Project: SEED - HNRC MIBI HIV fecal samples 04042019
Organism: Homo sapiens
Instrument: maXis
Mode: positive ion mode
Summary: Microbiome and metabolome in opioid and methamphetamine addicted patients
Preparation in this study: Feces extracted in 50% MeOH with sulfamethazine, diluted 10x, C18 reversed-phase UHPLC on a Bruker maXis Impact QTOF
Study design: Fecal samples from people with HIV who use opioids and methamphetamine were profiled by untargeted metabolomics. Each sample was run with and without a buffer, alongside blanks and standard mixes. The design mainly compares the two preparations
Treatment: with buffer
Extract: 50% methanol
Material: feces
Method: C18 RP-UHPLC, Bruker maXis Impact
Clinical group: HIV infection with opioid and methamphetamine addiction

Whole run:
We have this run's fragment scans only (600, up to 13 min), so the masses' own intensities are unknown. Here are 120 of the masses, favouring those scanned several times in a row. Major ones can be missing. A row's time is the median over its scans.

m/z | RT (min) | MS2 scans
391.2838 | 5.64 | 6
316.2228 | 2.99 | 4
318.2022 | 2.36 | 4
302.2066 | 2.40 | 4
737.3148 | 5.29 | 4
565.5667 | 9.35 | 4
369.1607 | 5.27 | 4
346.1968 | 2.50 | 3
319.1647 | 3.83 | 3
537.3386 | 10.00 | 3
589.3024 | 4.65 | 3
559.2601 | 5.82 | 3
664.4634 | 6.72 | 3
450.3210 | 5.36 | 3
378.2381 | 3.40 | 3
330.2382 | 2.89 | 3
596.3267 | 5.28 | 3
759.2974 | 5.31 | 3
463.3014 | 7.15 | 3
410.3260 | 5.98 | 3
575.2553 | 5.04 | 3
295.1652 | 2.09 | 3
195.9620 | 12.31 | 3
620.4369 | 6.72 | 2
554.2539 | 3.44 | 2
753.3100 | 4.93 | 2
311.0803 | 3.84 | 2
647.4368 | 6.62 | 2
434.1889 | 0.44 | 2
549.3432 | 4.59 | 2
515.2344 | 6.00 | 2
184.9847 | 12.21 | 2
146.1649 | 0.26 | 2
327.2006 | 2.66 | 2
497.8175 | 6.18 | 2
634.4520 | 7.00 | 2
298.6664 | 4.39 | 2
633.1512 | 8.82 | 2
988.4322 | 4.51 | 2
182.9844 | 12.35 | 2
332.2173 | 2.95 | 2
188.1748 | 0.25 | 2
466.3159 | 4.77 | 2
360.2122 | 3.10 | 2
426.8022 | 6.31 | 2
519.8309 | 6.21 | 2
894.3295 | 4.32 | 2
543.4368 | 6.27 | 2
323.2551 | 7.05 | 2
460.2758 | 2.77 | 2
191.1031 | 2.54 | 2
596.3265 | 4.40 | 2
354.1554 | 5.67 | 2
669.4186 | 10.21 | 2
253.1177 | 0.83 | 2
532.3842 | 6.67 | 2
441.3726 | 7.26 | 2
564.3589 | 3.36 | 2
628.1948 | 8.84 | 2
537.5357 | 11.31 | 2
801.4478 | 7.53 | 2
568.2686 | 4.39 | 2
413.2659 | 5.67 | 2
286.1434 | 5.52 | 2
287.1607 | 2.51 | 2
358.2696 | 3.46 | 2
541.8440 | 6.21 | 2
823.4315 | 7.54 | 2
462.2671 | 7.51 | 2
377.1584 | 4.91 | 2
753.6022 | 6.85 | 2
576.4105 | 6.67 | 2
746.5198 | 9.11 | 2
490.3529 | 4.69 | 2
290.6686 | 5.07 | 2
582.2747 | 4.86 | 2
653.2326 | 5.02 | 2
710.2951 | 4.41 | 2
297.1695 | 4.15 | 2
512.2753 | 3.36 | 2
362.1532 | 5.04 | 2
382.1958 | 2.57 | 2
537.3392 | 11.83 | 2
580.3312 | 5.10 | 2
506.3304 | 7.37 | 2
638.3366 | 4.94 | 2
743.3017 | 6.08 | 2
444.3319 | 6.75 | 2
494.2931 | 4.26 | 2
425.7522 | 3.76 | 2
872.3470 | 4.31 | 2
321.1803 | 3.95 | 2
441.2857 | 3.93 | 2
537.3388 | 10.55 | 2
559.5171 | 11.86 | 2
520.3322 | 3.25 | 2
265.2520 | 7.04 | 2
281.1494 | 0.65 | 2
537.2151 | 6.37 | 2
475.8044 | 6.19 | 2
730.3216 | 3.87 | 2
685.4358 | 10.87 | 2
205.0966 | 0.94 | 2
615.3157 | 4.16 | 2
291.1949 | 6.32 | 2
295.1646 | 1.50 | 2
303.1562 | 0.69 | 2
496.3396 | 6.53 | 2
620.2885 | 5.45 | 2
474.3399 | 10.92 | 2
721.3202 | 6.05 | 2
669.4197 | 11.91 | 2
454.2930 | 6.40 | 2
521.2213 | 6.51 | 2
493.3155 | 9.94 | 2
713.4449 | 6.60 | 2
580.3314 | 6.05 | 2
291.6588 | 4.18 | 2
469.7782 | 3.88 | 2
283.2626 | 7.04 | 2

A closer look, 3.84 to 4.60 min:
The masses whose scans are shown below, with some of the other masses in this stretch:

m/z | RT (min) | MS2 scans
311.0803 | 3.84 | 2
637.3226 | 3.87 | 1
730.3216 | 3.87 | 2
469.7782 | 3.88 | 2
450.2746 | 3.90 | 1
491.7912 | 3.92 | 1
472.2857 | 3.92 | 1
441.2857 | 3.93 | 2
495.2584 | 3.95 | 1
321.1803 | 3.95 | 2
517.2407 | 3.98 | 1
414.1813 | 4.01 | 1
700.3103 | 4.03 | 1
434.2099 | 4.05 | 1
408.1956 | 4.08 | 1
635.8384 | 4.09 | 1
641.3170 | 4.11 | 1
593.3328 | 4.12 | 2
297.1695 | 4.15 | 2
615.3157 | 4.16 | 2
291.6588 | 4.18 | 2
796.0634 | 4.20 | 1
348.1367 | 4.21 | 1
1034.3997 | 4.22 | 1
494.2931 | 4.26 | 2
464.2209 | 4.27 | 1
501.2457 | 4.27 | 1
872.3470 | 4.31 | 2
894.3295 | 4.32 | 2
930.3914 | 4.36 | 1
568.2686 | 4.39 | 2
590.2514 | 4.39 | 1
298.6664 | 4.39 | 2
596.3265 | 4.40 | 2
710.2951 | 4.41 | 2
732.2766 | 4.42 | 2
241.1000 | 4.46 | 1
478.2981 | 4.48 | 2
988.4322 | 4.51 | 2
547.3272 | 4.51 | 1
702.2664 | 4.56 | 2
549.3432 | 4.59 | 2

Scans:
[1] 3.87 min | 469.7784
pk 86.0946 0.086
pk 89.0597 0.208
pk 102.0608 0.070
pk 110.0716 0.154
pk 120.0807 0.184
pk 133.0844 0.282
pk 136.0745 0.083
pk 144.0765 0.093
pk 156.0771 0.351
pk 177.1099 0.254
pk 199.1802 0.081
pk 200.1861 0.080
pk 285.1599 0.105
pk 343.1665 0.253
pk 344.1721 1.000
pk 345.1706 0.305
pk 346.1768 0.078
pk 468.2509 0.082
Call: By mass alone: 89.0597 C4H9O2+. Often a marker: 89.0597 (polyethylene glycol unit); isomers are possible. No formula scored well. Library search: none.

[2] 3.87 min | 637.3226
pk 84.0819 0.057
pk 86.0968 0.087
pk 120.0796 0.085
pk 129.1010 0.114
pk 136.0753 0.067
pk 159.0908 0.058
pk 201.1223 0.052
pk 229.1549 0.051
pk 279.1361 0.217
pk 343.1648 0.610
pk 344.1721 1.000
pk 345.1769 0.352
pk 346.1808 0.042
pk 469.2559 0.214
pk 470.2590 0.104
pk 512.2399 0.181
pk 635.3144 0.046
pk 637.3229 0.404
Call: By mass alone: 159.0908 C10H11N2+, 136.0753 C8H10NO+, 86.0968 C5H12N+. No formula scored well. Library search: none.

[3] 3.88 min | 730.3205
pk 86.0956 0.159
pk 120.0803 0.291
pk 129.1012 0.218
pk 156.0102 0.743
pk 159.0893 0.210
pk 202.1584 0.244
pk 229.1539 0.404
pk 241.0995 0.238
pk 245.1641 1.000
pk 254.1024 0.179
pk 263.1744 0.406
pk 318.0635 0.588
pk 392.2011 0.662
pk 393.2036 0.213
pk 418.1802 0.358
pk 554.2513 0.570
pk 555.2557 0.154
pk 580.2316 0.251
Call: By mass alone: 86.0956 C5H12N+. Often a marker: 86.0956 (leucine or isoleucine immonium); isomers are possible. No formula scored well. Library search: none.

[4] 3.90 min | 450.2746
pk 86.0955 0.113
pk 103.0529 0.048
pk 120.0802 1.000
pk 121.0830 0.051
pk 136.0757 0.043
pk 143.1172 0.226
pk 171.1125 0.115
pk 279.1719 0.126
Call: Tentative composition C27H36N3O3+. Another ion of the same compound would help confirm this.
Peak formulas, by exact mass: 279.1719 C18H21N3+•; 171.1125 C8H15N2O2+; 143.1172 C7H15N2O+; 136.0757 C8H10NO+; 103.0529 C8H7+; 86.0955 C5H12N+

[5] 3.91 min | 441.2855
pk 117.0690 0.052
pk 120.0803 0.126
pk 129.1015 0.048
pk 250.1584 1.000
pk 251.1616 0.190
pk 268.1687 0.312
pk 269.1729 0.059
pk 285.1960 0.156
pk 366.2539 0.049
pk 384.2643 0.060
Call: Ion C25H37N4O3+, likely [M+H]+ of C25H36N4O3; structure open. Likely class: Carboxylic acids and derivatives.
Candidates for C25H36N4O3 [M+H]+, with the chance of each: CNC(=O)NC(C(=O)NC(Cc1ccccc1)CC(O)C(N)Cc1ccccc1)C(C)C (in silico): 17%; not listed: 83%
Peak formulas, by exact mass: 285.1960 C18H25N2O+; 268.1687 C18H22NO+; 250.1584 C18H20N+; 129.1015 C6H13N2O+; 117.0690 C9H9+

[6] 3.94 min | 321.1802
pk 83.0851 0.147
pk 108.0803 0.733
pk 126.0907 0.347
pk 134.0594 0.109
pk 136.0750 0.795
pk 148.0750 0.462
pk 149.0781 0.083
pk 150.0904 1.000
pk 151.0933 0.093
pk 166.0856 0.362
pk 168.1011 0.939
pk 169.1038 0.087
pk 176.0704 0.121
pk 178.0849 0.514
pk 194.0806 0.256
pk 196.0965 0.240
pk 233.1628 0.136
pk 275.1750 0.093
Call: Ion C17H25N2O4+, likely [M+H]+ of C17H24N2O4; structure open. A better scan would help confirm this.
Peak formulas, by exact mass: 275.1750 C16H23N2O2+ loss of CH2O2; 196.0965 C10H14NO3+; 194.0806 C10H12NO3+; 178.0849 C10H12NO2+; 176.0704 C10H10NO2+; 168.1011 C9H14NO2+; 166.0856 C9H12NO2+; 150.0904 C9H12NO+; 148.0750 C9H10NO+; 136.0750 C8H10NO+; 134.0594 C8H8NO+; 126.0907 C7H12NO+; 108.0803 C7H10N+; 83.0851 C6H11+

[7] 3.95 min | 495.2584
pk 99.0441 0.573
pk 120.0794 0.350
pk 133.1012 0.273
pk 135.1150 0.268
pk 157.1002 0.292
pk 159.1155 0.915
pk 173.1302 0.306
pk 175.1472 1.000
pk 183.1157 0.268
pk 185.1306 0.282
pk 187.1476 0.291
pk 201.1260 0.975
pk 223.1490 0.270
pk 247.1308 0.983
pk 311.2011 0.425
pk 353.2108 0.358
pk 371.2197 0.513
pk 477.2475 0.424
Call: Mass differences fit H2O to 477.2475. By mass alone: 159.1155 C12H15+, 157.1002 C12H13+, 133.1012 C10H13+, 99.0441 C5H7O2+. No formula scored well. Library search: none.

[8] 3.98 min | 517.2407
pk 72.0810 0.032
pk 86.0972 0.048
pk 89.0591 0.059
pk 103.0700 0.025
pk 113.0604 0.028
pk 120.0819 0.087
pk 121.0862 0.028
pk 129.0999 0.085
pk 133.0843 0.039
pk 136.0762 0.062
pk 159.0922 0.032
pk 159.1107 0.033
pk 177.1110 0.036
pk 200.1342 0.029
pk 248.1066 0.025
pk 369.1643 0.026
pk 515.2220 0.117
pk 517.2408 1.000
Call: By mass alone: 89.0591 C4H9O2+, 72.0810 C4H10N+. Often a marker: 89.0591 (polyethylene glycol unit); isomers are possible. No formula scored well. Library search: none.

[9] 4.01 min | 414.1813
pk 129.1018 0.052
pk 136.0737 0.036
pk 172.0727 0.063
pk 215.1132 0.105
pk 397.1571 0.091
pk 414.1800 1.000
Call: The ion is C20H29N3NaO3S+. Another ion of the same compound would help confirm this.

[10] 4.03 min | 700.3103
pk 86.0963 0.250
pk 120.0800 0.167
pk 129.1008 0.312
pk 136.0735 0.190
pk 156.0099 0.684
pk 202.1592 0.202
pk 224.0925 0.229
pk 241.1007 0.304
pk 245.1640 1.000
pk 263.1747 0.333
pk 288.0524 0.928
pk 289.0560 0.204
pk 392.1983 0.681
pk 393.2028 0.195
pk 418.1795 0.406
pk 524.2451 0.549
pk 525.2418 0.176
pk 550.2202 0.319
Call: By mass alone: 86.0963 C5H12N+. Often a marker: 86.0963 (leucine or isoleucine immonium); isomers are possible. No formula scored well. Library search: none.

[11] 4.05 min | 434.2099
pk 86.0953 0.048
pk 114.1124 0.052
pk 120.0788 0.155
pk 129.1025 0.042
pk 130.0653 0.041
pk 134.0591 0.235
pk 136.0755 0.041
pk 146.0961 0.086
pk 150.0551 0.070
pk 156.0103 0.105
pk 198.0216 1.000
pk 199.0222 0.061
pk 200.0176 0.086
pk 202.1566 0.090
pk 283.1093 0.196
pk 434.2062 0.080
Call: [M+H]+ of C22H31N3O4S, probably CC(=O)Nc1ccc(S(=O)(=O)N(CC(C)C)CC(O)C(N)Cc2ccccc2)cc1. Likely class: Benzene and substituted derivatives.
Candidates for C22H31N3O4S [M+H]+, with the chance of each: CC(=O)Nc1ccc(S(=O)(=O)N(CC(C)C)CC(O)C(N)Cc2ccccc2)cc1: 75%; not listed: 25%
Peak formulas, by exact mass: 434.2062 C22H32N3O4S+ (precursor); 283.1093 C13H19N2O3S+ from *CN(CC(C)C)S(=O)(=O)c1ccc(NC(C)=O)cc1; 198.0216 C8H8NO3S+ from *S(=O)(=O)c1ccc(NC(C)=O)cc1; 156.0103 C6H6NO2S+; 150.0551 C8H8NO2+; 146.0961 C10H12N+; 136.0755 C8H10NO+ from *c1ccc(NC(C)=O)cc1; 134.0591 C8H8NO+ from *c1ccc(NC(C)=O)cc1; 130.0653 C9H8N+; 129.1025 C6H13N2O+; 86.0953 C5H12N+

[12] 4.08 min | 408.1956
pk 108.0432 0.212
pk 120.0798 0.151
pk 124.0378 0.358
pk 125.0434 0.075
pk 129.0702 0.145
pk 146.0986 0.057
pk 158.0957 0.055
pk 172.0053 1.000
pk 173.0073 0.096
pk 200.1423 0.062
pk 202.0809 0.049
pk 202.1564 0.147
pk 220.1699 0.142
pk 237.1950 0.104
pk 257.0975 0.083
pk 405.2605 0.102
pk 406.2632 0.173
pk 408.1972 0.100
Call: Ion C20H30N3O4S+, likely [M+H]+ of C20H29N3O4S; structure open. Likely class: Benzene and substituted derivatives.
Candidates for C20H29N3O4S [M+H]+, with the chance of each: CC(C)CN(CC(O)C(N)Cc1ccccc1)S(=O)(=O)c1ccc(N)c(O)c1: 45%; CC(C)CN(CC(O)C(N)Cc1ccccc1)S(=O)(=O)c1ccc(O)c(N)c1: 11%; CC(C)CN(CC(O)C(N)Cc1ccccc1)S(=O)(=O)c1ccc(NO)cc1: 4%; not listed: 40%
Peak formulas, by exact mass: 408.1972 C20H30N3O4S+ (precursor); 237.1950 C14H25N2O+; 202.0809 C7H12N3O4+; 200.1423 C14H18N+; 172.0053 C6H6NO3S+; 158.0957 C11H12N+; 146.0986 C7H16NS+; 129.0702 C10H9+; 108.0432 C6H6NO+

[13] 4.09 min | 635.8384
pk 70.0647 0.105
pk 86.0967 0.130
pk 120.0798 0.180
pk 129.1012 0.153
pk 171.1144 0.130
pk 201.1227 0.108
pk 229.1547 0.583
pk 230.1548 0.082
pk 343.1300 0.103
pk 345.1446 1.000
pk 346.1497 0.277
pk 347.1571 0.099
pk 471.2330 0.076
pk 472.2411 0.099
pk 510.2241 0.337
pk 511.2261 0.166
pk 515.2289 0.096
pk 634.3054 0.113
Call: By mass alone: 86.0967 C5H12N+, 70.0647 C4H8N+. No formula scored well. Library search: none.

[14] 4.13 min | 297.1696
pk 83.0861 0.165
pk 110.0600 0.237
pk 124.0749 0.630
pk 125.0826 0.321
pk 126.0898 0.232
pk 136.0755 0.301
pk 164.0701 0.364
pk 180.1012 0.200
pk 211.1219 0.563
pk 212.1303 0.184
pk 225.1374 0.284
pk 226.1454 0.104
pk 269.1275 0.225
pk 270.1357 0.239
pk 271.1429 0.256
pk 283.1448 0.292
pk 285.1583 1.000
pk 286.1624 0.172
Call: By mass alone: 136.0755 C8H10NO+, 110.0600 C6H8NO+. Often a marker: 136.0755 (tyrosine immonium); isomers are possible. No formula scored well. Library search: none.

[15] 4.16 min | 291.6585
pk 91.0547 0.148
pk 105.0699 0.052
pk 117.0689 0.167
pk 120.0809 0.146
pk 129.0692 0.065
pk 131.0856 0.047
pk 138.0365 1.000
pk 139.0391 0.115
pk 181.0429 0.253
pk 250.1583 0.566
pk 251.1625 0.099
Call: No formula scored well. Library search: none.

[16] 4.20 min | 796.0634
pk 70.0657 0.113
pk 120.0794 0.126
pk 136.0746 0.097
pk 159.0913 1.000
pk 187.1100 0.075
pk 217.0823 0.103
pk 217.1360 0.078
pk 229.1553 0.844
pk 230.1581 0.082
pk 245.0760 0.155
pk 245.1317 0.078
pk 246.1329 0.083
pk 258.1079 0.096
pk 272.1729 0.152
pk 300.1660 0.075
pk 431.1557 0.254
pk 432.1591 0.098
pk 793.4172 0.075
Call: By mass alone: 159.0913 C10H11N2+. Often a marker: 159.0913 (tryptophan immonium); isomers are possible. No formula scored well. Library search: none.

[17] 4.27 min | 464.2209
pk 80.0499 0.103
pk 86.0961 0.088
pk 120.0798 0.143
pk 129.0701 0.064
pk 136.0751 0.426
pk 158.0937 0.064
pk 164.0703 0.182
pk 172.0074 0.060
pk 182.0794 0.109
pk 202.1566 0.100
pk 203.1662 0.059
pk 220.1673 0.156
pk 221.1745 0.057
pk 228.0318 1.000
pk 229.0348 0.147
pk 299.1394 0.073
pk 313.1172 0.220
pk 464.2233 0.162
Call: Ion C23H34N3O5S+, likely [M+H]+ of C23H33N3O5S; structure open. Likely class: Benzene and substituted derivatives.
Peak formulas, by exact mass: 464.2233 C23H34N3O5S+ (precursor); 313.1172 C17H17N2O4+; 228.0318 C9H10NO4S+; 221.1745 C11H25O4+; 164.0703 C9H10NO2+; 136.0751 C8H10NO+; 129.0701 C10H9+; 86.0961 C5H12N+; 80.0499 C5H6N+

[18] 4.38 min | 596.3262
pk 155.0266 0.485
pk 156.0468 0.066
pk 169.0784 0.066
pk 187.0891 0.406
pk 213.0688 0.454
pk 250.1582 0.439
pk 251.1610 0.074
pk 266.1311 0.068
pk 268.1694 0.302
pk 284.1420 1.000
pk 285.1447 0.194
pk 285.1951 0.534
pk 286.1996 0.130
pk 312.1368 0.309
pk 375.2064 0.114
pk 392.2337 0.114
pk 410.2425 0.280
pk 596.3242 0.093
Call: Ion C32H46N5O4S+, likely [M+H]+ of C32H45N5O4S; structure open. Likely class: Carboxylic acids and derivatives.
Candidates for C32H45N5O4S [M+H]+, with the chance of each: CC(C)C(NC(=O)N(C)Cc1csc(C(C)(C)O)n1)C(=O)NC(Cc1ccccc1)CC(O)C(N)Cc1ccccc1: 55%; CC(C)C1=NC(CN(C)C(=O)NC(C(=O)NC(Cc2ccccc2)CC(O)C(N)Cc2ccccc2)C(C)C)=CS1=O: 4%; CC(C)c1scc(CN(C)C(=O)NC(C(=O)NC(Cc2ccccc2)CC(O)C(N)Cc2ccccc2)C(C)C)[n+]1[O-]: 3%; not listed: 38%
Peak formulas, by exact mass: 596.3242 C32H46N5O4S+ (precursor); 410.2425 C24H32N3O3+; 392.2337 C21H34N3O2S+; 285.1951 C18H25N2O+; 268.1694 C18H22NO+; 266.1311 C13H20N3OS+; 187.0891 C8H15N2OS+; 169.0784 C8H13N2S+; 156.0468 C7H10NOS+; 155.0266 C6H7N2OS+

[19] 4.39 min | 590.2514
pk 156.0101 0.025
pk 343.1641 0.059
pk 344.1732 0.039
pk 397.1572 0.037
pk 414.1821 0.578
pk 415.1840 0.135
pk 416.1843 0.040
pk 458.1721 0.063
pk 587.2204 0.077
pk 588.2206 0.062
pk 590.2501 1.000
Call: Tentative composition C27H41N3NaO8S+. Likely class: Benzene and substituted derivatives. Another ion of the same compound would help confirm this.
Peak formulas, by exact mass: 590.2501 C27H41N3NaO8S+ (precursor); 156.0101 C6H6NO2S+

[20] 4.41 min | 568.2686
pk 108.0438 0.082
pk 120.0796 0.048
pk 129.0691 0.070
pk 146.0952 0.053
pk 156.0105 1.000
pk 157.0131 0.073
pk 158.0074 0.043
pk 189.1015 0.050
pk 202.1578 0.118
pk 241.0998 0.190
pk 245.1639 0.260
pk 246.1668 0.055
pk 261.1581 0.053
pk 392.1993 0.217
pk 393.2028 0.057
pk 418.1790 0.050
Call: Ion C27H42N3O8S+, likely [M+H]+ of C27H41N3O8S; structure open. Likely class: Benzene and substituted derivatives.
Peak formulas, by exact mass: 418.1790 C21H28N3O4S+; 392.1993 C20H30N3O3S+; 261.1581 C15H21N2O2+; 245.1639 C15H21N2O+; 202.1578 C14H20N+; 189.1015 C11H13N2O+; 158.0074 C5H4NO5+; 156.0105 C6H6NO2S+; 146.0952 C10H12N+; 129.0691 C10H9+; 108.0438 C6H6NO+

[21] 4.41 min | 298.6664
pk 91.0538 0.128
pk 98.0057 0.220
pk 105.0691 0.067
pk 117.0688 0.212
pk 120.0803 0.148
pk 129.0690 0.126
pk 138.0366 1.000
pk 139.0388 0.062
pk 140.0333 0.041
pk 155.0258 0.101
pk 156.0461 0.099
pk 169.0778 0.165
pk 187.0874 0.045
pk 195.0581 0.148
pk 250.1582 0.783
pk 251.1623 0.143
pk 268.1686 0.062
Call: By mass alone: 91.0538 C7H7+. No formula scored well. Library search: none.

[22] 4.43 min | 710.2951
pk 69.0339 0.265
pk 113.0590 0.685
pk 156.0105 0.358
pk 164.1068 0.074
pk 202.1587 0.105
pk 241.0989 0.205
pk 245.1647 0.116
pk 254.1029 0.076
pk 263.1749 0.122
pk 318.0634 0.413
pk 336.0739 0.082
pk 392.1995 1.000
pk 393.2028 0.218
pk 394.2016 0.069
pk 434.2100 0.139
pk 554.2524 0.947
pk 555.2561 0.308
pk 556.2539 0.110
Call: By mass alone: 164.1068 C10H14NO+, 69.0339 C4H5O+. Tentative formulas, best first: C33H48N3O12S+, score 0.09. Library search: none.

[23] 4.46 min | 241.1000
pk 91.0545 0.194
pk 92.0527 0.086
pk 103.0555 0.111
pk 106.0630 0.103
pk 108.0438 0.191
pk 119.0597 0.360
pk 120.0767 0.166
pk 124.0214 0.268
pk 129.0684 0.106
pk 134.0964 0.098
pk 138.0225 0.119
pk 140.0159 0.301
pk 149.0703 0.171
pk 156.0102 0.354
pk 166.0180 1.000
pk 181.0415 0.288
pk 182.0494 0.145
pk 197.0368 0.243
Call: By mass alone: 134.0964 C9H12N+, 119.0597 C7H7N2+, 108.0438 C6H6NO+, 91.0545 C7H7+. Often a marker: 91.0545 (benzyl or tropylium); isomers are possible. No formula scored well. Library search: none.

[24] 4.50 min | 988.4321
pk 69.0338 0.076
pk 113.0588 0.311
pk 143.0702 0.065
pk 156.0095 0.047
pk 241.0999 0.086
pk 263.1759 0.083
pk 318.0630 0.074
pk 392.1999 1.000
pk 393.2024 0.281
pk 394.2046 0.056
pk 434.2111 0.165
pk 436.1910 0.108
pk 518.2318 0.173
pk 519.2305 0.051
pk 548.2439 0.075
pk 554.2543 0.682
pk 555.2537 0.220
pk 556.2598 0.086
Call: By mass alone: 143.0702 C7H11O3+, 69.0338 C4H5O+. No formula scored well. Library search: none.

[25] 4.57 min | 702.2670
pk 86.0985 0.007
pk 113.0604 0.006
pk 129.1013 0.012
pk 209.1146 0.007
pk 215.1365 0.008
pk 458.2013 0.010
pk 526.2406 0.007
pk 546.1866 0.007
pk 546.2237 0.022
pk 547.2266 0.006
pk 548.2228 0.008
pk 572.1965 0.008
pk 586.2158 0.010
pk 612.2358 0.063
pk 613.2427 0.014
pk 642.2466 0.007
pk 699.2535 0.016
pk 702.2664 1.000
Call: Mass differences fit C2H4O2 to 642.2466. No formula scored well. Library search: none.

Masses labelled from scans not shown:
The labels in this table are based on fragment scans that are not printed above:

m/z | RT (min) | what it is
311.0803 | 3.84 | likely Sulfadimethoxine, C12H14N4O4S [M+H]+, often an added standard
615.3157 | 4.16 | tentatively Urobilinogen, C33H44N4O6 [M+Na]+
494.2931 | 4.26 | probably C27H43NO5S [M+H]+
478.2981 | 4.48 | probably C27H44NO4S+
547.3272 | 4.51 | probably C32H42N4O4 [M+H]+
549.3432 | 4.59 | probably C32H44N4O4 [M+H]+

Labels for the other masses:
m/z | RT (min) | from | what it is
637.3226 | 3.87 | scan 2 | unknown
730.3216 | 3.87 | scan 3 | unknown
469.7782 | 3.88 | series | likely an ethoxylated polymer, one of a series 44.026 Da apart in neutral mass
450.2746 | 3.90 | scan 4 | tentatively C27H36N3O3+
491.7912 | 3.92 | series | likely an ethoxylated polymer, one of a series 44.026 Da apart in neutral mass
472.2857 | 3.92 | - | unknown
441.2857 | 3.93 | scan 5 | probably C25H36N4O3 [M+H]+
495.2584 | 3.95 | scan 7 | unknown
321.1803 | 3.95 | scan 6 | probably C17H24N2O4 [M+H]+
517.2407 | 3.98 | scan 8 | unknown
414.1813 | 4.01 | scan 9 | probably C20H29N3NaO3S+
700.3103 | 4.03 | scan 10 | unknown
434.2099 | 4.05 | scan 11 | likely CC(=O)Nc1ccc(S(=O)(=O)N(CC(C)C)CC(O)C(N)Cc2ccccc2)cc1, C22H31N3O4S [M+H]+
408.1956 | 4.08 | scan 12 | probably C20H29N3O4S [M+H]+
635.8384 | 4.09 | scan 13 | unknown
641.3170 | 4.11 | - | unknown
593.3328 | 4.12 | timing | probably [M+H]+ of the molecule that gives 615.3157 (tentatively Urobilinogen)
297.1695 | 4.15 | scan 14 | unknown
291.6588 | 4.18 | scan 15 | unknown
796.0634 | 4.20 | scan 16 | unknown
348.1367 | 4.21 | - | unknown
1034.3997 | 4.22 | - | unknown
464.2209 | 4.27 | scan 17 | probably C23H33N3O5S [M+H]+
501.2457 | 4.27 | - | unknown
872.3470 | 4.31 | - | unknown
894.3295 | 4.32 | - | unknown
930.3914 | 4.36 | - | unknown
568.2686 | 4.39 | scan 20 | probably C27H41N3O8S [M+H]+
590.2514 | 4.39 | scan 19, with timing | probably [M+Na]+ of the molecule that gives 568.2686 (C27H41N3O8S)
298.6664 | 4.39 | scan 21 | unknown
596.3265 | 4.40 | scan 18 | probably C32H45N5O4S [M+H]+
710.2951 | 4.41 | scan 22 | unknown
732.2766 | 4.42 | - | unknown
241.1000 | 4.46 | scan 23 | unknown
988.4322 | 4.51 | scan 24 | unknown
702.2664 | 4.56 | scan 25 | unknown

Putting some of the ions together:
- At 4.16 min, 2 masses probably come from one molecule, tentatively Urobilinogen (C33H44N4O6): 615.3157 [M+Na]+ and 593.3328 [M+H]+.
- At 4.39 min, 2 masses probably come from one molecule, C27H41N3O8S: 568.2686 [M+H]+ and 590.2514 [M+Na]+.